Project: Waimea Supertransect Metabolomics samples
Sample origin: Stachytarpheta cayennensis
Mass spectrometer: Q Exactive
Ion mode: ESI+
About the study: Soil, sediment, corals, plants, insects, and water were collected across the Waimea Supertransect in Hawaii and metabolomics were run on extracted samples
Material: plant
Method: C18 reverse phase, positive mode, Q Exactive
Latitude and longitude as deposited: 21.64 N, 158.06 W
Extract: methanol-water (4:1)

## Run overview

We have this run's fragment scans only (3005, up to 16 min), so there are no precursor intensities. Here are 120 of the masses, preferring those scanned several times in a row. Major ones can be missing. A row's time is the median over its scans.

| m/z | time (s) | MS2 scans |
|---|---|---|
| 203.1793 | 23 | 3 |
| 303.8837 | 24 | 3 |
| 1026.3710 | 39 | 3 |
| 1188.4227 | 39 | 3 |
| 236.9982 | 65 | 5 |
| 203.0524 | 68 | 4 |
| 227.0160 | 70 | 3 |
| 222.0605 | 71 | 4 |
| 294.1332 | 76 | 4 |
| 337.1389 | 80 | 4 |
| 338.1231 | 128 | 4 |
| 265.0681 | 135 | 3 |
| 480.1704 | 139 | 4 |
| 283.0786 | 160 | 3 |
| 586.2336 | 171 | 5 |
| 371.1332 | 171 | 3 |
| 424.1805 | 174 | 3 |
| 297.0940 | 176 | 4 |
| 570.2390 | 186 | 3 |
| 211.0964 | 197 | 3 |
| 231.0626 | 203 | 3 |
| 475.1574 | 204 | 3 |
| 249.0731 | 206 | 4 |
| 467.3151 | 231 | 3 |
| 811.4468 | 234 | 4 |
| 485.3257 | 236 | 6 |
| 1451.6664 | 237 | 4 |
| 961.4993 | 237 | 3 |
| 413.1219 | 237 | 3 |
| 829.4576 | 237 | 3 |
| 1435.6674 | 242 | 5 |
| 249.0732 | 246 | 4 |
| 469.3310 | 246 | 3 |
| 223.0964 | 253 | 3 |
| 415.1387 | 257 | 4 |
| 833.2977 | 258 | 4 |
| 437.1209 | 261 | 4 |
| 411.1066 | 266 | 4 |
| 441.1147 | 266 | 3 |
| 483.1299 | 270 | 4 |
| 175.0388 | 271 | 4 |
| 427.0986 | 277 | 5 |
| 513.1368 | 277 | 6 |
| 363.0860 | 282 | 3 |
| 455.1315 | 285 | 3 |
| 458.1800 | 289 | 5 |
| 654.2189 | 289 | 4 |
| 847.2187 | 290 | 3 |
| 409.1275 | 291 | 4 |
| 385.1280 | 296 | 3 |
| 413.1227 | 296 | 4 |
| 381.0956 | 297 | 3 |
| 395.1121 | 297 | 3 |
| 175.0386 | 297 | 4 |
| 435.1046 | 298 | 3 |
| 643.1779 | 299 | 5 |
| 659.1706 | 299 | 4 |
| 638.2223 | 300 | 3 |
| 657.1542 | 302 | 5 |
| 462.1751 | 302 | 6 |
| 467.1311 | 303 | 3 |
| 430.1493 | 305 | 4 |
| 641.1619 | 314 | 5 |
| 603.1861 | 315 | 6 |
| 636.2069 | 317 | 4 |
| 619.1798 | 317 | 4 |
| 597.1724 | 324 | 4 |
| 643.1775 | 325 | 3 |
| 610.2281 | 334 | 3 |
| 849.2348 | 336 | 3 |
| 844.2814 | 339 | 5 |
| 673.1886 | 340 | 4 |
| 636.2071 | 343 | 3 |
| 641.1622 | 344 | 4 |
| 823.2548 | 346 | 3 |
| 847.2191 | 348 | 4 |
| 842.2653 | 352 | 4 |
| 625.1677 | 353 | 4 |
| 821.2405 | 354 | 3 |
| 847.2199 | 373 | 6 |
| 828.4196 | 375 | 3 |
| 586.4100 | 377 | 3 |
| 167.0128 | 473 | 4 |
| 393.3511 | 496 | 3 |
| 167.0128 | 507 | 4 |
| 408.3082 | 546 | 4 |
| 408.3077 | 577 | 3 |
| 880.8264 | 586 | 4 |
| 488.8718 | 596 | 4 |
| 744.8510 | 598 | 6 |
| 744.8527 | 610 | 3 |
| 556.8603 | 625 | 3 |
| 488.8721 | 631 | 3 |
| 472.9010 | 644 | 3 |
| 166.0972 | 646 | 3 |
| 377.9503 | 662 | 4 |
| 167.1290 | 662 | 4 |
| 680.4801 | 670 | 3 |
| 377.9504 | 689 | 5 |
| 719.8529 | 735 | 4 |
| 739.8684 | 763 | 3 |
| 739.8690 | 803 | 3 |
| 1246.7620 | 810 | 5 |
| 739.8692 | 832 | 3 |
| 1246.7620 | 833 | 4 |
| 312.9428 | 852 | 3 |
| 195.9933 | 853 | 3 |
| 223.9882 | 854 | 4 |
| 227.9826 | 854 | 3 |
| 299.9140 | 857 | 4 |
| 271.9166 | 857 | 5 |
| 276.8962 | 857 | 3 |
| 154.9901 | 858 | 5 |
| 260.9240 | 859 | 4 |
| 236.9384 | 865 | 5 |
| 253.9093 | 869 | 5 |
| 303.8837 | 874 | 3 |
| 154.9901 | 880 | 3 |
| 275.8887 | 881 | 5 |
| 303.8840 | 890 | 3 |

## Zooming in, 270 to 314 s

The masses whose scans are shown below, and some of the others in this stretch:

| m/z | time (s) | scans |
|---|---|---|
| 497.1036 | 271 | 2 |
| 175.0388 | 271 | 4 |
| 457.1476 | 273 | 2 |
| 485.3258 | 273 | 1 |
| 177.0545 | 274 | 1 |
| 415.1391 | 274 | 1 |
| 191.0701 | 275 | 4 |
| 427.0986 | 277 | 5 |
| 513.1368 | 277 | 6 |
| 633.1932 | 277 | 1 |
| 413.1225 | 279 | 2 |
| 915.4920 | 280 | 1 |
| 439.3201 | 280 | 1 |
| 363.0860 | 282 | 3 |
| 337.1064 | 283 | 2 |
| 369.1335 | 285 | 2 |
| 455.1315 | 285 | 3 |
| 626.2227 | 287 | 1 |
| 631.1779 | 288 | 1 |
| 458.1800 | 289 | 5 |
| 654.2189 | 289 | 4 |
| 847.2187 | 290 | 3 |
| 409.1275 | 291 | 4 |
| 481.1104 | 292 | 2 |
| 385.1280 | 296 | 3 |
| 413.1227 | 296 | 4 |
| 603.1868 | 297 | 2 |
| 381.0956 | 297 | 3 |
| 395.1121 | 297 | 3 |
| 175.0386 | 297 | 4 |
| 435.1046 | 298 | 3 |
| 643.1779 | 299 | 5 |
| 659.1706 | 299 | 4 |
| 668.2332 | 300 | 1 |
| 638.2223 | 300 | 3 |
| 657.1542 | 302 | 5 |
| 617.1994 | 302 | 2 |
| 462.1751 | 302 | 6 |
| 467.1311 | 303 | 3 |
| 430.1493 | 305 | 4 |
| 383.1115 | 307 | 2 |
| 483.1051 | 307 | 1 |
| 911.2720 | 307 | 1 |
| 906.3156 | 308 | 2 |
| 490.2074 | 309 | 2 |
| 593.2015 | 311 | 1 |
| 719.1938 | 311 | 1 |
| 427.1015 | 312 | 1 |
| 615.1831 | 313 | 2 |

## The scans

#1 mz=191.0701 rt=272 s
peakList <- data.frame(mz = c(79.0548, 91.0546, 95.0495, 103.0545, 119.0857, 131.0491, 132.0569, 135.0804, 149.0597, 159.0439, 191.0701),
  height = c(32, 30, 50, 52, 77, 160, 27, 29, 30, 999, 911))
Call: Composition C11H11O3+; not identified further.
Peaks:
  191.0701 C11H11O3+ precursor
  159.0439 C10H7O2+ loss of CH4O
  131.0491 C9H7O+ loss of C2H4O2
  119.0857 C9H11+ loss of C2O3
  103.0545 C8H7+ loss of C3H4O3
  95.0495 C6H7O+ loss of C5H4O2

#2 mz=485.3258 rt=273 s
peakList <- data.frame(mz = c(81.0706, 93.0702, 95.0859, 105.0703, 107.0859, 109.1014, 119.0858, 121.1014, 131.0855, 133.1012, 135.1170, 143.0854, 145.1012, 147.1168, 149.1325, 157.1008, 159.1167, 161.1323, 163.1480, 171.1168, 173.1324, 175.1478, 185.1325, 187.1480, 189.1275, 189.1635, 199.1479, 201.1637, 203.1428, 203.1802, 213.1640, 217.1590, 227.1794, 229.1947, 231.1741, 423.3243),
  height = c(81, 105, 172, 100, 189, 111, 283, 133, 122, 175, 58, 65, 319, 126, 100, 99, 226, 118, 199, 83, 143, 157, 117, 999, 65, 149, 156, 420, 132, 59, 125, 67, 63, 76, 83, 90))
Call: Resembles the [M+H]+ spectrum of Bridgesigenin A (CC1(CO)CC2C3=CCC4C5(C)CCC(O)C(C)(C)C5CCC4(C)C3(C)C3CC2(CC1O)C(=O)O3, m/z 487.3418); the precursor differs by -H2. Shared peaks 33, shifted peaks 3. Likely C30H44O5, observed as [M+H]+. The formula is firmer than the structure.
Peaks:
  231.1741 C16H23O+
  227.1794 C17H23+
  217.1590 C15H21O+
  213.1640 C16H21+
  203.1802 C15H23+
  203.1428 C14H19O+
  201.1637 C15H21+
  199.1479 C15H19+
  189.1635 C14H21+
  189.1275 C13H17O+
  187.1480 C14H19+
  185.1325 C14H17+
  175.1478 C13H19+
  173.1324 C13H17+
  171.1168 C13H15+
  163.1480 C12H19+
  161.1323 C12H17+
  159.1167 C12H15+
  157.1008 C12H13+
  149.1325 C11H17+
  147.1168 C11H15+
  145.1012 C11H13+
  143.0854 C11H11+
  135.1170 C10H15+
  133.1012 C10H13+
  131.0855 C10H11+
  121.1014 C9H13+
  119.0858 C9H11+
  109.1014 C8H13+
  107.0859 C8H11+
  105.0703 C8H9+

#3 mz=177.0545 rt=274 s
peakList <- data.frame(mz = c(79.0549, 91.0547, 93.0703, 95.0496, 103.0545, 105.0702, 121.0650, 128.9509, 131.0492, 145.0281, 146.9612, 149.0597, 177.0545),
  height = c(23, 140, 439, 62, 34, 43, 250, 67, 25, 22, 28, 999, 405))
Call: Composition C10H9O3+; not identified further. Likely class: Benzofurans.
Peaks:
  177.0545 C10H9O3+ precursor
  149.0597 C9H9O2+ loss of CO
  121.0650 C8H9O+ loss of C2O2
  105.0702 C8H9+ loss of C2O3
  95.0496 C6H7O+ loss of C4H2O2
  93.0703 C7H9+ loss of C3O3
  91.0547 C7H7+ loss of C3H2O3

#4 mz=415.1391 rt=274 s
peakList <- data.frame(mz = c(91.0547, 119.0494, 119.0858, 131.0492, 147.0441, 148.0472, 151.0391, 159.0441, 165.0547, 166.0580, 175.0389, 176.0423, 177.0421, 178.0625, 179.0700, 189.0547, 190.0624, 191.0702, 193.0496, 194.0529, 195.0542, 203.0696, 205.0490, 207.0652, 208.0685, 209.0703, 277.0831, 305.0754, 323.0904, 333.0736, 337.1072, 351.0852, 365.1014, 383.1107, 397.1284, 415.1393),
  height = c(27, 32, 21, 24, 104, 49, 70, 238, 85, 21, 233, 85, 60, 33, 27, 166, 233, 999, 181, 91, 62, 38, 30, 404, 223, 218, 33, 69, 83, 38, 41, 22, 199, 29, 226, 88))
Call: Composition C22H23O8+; not identified further.
Peaks:
  415.1393 C22H23O8+ precursor
  397.1284 C22H21O7+ loss of H2O
  365.1014 C21H17O6+
  337.1072 C20H17O5+ loss of C2H6O3
  207.0652 C11H11O4+
  193.0496 C10H9O4+
  191.0702 C11H11O3+
  190.0624 C11H10O3+•
  189.0547 C11H9O3+
  175.0389 C10H7O3+
  165.0547 C9H9O3+
  159.0441 C10H7O2+
  151.0391 C8H7O3+
  147.0441 C9H7O2+

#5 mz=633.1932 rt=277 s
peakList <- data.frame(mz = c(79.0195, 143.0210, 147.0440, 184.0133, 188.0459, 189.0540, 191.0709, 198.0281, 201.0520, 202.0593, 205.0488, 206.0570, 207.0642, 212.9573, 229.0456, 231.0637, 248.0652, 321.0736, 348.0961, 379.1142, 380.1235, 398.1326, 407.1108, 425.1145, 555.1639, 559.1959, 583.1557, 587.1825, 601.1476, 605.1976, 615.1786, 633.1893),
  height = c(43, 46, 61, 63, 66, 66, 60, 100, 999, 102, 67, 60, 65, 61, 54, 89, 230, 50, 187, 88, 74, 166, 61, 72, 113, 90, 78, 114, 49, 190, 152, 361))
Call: Formula C29H23F3N10O4 ([M+H]+), rings plus double bonds: 22. No structure assigned.
Peaks:
  633.1893 C29H24F3N10O4+ precursor
  605.1976 C28H24F3N10O3+ loss of CO
  587.1825 C28H23F2N9O4+•
  583.1557 C28H18F3N10O2+
  188.0459 C9H6N3O2+
  147.0440 C9H7O2+
  79.0195 C2H4FO2+

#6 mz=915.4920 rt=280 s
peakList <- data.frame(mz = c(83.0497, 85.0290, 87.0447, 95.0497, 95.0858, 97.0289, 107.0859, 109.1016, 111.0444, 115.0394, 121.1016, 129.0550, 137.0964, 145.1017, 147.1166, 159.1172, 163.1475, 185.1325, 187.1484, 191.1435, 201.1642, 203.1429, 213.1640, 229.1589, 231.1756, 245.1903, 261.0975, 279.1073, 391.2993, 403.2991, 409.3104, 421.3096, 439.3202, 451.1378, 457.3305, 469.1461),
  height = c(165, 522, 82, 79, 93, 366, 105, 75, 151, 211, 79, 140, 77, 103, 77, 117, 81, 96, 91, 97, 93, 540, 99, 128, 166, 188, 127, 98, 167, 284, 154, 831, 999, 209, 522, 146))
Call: Small ions: 159.1172 C12H15+, 147.1166 C11H15+, 145.1017 C11H13+, 137.0964 C9H13O+, 129.0550 C6H9O3+, 121.1016 C9H13+, 115.0394 C5H7O3+, 111.0444 C6H7O2+, 109.1016 C8H13+, 107.0859 C8H11+, 97.0289 C5H5O2+, 95.0858 C7H11+, 95.0497 C6H7O+, 87.0447 C4H7O2+, 85.0290 C4H5O2+, 83.0497 C5H7O+. No confident formula. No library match.

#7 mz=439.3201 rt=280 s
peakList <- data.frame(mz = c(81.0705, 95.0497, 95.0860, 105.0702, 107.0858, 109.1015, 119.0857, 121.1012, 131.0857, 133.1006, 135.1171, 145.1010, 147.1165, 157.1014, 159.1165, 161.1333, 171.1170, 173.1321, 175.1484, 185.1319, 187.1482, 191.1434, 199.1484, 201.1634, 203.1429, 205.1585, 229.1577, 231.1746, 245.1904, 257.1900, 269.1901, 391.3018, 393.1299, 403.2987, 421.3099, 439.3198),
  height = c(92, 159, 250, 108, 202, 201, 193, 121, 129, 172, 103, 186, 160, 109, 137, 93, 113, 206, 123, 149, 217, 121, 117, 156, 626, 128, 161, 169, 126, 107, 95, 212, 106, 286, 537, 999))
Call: Composition C29H43O3+; not identified further.
Peaks:
  439.3198 C29H43O3+ precursor
  421.3099 C29H41O2+ loss of H2O
  269.1901 C19H25O+ loss of C10H18O2
  257.1900 C18H25O+ loss of C11H18O2
  245.1904 C17H25O+ loss of C12H18O2
  231.1746 C16H23O+
  205.1585 C14H21O+
  203.1429 C14H19O+
  201.1634 C15H21+
  199.1484 C15H19+
  191.1434 C13H19O+
  187.1482 C14H19+
  185.1319 C14H17+
  175.1484 C13H19+
  173.1321 C13H17+
  171.1170 C13H15+
  161.1333 C12H17+
  159.1165 C12H15+
  157.1014 C12H13+
  147.1165 C11H15+
  145.1010 C11H13+
  135.1171 C10H15+
  133.1006 C10H13+
  131.0857 C10H11+
  121.1012 C9H13+
  119.0857 C9H11+
  109.1015 C8H13+
  107.0858 C8H11+
  105.0702 C8H9+
  95.0860 C7H11+
  95.0497 C6H7O+
  81.0705 C6H9+

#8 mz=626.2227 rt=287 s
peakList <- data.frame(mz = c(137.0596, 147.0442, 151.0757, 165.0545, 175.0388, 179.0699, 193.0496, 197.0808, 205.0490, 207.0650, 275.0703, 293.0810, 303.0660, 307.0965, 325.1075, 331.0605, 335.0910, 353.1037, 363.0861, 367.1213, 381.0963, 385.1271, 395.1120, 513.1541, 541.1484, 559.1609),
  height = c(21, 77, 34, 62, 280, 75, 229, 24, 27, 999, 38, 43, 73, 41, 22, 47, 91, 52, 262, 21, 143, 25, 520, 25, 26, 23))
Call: Likely formula C32H32O12 ([M+NH4]+, ion C32H36NO12+).
Peaks:
  395.1120 C22H19O7+
  381.0963 C21H17O7+
  363.0861 C21H15O6+
  353.1037 C20H17O6+
  335.0910 C20H15O5+
  331.0605 C20H11O5+
  307.0965 C19H15O4+
  303.0660 C19H11O4+
  293.0810 C18H13O4+
  207.0650 C11H11O4+
  193.0496 C10H9O4+
  179.0699 C10H11O3+
  175.0388 C10H7O3+
  165.0545 C9H9O3+
  147.0442 C9H7O2+

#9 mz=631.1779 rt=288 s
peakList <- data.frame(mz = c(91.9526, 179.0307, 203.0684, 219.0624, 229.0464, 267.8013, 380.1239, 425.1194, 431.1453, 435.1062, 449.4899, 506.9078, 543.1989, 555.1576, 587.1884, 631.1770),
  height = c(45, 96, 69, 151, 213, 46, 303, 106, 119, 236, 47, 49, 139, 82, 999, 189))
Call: Appears at about the same time as scan 8, and together they fit one molecule, C32H32O12, as [M+NH4]+ there and [M+Na]+ here. So this ion is probably C32H32NaO12+.
Peaks:
  631.1770 C32H32NaO12+ precursor
  587.1884 C31H32NaO10+ loss of CO2
  543.1989 C30H32NaO8+ loss of C2O4
  435.1062 C22H20NaO8+ loss of C10H12O4
  425.1194 C30H17O3+
  380.1239 C20H21NaO6+•
  219.0624 C10H12NaO4+
  203.0684 C10H12NaO3+

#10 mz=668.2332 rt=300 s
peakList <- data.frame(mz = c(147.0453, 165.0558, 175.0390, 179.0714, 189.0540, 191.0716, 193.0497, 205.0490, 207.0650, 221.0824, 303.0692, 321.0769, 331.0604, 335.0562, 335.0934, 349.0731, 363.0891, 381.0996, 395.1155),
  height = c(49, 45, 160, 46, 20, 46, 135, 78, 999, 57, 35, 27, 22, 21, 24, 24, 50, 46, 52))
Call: Best ion formula, uncertain: C34H38NO13+.
Peaks:
  207.0650 C11H11O4+
  205.0490 C11H9O4+
  193.0497 C10H9O4+
  191.0716 C11H11O3+
  179.0714 C10H11O3+
  175.0390 C10H7O3+
  165.0558 C9H9O3+
  147.0453 C9H7O2+

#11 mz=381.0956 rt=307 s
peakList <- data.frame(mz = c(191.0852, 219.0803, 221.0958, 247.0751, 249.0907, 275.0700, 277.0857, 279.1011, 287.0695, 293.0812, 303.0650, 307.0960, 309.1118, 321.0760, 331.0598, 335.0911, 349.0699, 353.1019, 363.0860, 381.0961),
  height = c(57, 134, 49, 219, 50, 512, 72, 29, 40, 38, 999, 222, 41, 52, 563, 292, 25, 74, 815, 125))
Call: Best ion formula, uncertain: C21H17O7+.
Peaks:
  381.0961 C21H17O7+ precursor
  363.0860 C21H15O6+ loss of H2O
  353.1019 C20H17O6+ loss of CO
  335.0911 C20H15O5+ loss of CH2O2
  331.0598 C20H11O5+
  321.0760 C19H13O5+ loss of C2H4O2
  309.1118 C19H17O4+ loss of C2O3
  307.0960 C19H15O4+ loss of C2H2O3
  303.0650 C19H11O4+ loss of C2H6O3
  277.0857 C18H13O3+ loss of C3H4O4
  275.0700 C18H11O3+ loss of C3H6O4
  249.0907 C17H13O2+ loss of C4H4O5
  247.0751 C17H11O2+ loss of C4H6O5
  221.0958 C16H13O+ loss of C5H4O6
  219.0803 C16H11O+ loss of C5H6O6
  191.0852 C15H11+ loss of C6H6O7

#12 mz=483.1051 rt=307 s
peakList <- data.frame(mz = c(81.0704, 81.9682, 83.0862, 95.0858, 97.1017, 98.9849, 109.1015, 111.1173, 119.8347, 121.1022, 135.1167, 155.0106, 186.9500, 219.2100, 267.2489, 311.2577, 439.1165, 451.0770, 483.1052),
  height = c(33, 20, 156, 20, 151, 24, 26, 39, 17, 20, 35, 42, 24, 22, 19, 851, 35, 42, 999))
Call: Best ion formula, uncertain: C23H24KO9+. Another ion of the same compound would help confirm this.

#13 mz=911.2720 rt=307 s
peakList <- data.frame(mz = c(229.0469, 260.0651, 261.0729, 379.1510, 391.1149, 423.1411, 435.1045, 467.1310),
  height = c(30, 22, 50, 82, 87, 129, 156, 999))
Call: Best ion formula, uncertain: C46H48NaO18+.
Peaks:
  467.1310 C23H24NaO9+
  435.1045 C22H20NaO8+
  423.1411 C22H24NaO7+
  391.1149 C21H20NaO6+
  379.1510 C21H24NaO5+
  261.0729 C12H14NaO5+

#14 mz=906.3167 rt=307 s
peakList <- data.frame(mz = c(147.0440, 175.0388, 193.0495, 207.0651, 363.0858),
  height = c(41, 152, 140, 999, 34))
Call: Best ion formula, uncertain: C46H52NO18+. Another ion of the same compound would help confirm this.
Peaks:
  207.0651 C11H11O4+
  193.0495 C10H9O4+
  175.0388 C10H7O3+
  147.0440 C9H7O2+

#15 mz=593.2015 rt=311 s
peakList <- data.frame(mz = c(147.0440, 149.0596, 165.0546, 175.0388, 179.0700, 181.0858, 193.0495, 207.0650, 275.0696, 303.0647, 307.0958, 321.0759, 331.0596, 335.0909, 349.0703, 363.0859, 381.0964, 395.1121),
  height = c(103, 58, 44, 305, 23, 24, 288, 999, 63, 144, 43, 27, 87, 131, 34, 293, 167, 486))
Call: Best ion formula, uncertain: C32H33O11+. Another ion of the same compound would help confirm this.
Peaks:
  395.1121 C22H19O7+ loss of C10H14O4
  381.0964 C21H17O7+
  363.0859 C21H15O6+
  335.0909 C20H15O5+
  331.0596 C20H11O5+
  303.0647 C19H11O4+
  207.0650 C11H11O4+
  193.0495 C10H9O4+
  175.0388 C10H7O3+
  165.0546 C9H9O3+
  149.0596 C9H9O2+
  147.0440 C9H7O2+

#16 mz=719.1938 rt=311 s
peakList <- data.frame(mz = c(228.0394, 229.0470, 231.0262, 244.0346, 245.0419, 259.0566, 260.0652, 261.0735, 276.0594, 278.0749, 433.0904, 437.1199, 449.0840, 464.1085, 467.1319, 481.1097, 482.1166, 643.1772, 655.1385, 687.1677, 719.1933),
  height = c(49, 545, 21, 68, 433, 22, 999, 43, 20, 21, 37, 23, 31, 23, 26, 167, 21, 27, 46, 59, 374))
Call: Likely formula C35H36O15 ([M+Na]+, ion C35H36NaO15+). Another ion of the same compound would help confirm this.
Peaks:
  719.1933 C35H36NaO15+ precursor
  687.1677 C34H32NaO14+ loss of CH4O
  481.1097 C23H22NaO10+
  261.0735 C12H14NaO5+
  260.0652 C12H13NaO5+•
  245.0419 C11H10NaO5+
  229.0470 C11H10NaO4+

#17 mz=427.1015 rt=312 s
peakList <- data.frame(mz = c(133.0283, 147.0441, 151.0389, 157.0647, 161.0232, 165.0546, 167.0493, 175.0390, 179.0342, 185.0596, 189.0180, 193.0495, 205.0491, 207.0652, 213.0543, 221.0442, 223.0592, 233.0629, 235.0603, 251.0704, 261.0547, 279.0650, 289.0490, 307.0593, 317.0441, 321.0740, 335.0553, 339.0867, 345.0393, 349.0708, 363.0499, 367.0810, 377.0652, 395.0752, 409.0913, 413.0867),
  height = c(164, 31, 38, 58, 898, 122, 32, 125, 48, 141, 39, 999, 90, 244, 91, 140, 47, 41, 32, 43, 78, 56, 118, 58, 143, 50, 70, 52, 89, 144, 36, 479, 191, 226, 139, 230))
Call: Mass differences fit H2O to 409.0913, CH4O to 395.0752, C2H4O2 to 367.0810. Small ions: 157.0647 C11H9O+. Ranked ion formulas (unconfirmed): C14H23N2O11S+, score 0.30. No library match.

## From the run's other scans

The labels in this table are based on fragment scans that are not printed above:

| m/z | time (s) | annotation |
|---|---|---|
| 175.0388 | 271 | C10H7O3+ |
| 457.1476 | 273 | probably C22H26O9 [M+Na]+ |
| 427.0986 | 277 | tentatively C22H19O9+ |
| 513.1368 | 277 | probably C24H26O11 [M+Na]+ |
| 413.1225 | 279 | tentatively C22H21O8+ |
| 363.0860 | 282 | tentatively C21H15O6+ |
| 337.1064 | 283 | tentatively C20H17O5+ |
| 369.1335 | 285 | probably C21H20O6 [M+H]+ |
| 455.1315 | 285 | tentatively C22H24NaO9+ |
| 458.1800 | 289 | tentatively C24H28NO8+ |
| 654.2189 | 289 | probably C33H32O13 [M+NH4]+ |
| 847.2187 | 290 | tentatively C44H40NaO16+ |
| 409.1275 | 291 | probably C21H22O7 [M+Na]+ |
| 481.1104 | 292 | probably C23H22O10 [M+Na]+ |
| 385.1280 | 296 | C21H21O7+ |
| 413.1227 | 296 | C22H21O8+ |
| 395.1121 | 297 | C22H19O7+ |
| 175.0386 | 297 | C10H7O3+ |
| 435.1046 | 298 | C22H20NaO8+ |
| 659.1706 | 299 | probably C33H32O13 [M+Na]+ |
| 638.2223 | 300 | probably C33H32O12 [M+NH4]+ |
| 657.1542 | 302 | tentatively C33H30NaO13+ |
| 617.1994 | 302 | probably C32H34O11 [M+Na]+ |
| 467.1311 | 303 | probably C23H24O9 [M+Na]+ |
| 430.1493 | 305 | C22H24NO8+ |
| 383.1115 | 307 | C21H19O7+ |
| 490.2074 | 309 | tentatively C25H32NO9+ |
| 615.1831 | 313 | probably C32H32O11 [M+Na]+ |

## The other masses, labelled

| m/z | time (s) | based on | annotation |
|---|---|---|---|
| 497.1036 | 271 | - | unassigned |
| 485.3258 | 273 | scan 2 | probably C30H44O5 [M+H]+ |
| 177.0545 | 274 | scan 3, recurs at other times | C10H9O3+ (perhaps background, or a peak's tail) |
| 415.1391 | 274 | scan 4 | C22H23O8+ |
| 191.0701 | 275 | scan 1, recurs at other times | C11H11O3+ (perhaps background, or a peak's tail) |
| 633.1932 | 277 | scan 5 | probably C29H23F3N10O4 [M+H]+ |
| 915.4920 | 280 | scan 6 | unassigned |
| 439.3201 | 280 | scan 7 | C29H43O3+ |
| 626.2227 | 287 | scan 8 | probably C32H32O12 [M+NH4]+ |
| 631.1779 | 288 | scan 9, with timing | probably [M+Na]+ of the molecule that gives 626.2227 (C32H32O12) |
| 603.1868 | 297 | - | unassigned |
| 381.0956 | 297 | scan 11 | tentatively C21H17O7+ |
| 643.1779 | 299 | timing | probably [M+Na]+ of the molecule that gives 638.2223 (C33H32O12) |
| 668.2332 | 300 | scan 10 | tentatively C34H38NO13+ |
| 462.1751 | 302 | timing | probably [M+NH4]+ of the molecule that gives 467.1311 (C23H24O9) |
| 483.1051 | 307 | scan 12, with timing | probably [M+K]+ of the molecule that gives 467.1311 (C23H24O9) |
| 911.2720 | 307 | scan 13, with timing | probably [2M+Na]+ of the molecule that gives 467.1311 (C23H24O9) |
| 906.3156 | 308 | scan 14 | tentatively C46H52NO18+ |
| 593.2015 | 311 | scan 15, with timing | probably [M+H]+ of the molecule that gives 615.1831 (C32H32O11) |
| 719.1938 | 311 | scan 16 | probably C35H36O15 [M+Na]+ |
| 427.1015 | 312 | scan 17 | unassigned |

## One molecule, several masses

- At 287 s, 2 masses probably come from one molecule, C32H32O12: 626.2227 [M+NH4]+ and 631.1779 [M+Na]+.
- At 300 s, 2 masses probably come from one molecule, C33H32O12: 638.2223 [M+NH4]+ and 643.1779 [M+Na]+.
- At 303 s, 4 masses probably come from one molecule, C23H24O9: 467.1311 [M+Na]+, 462.1751 [M+NH4]+, 483.1051 [M+K]+ and 911.2720 [2M+Na]+.
- At 313 s, 2 masses probably come from one molecule, C32H32O11: 615.1831 [M+Na]+ and 593.2015 [M+H]+.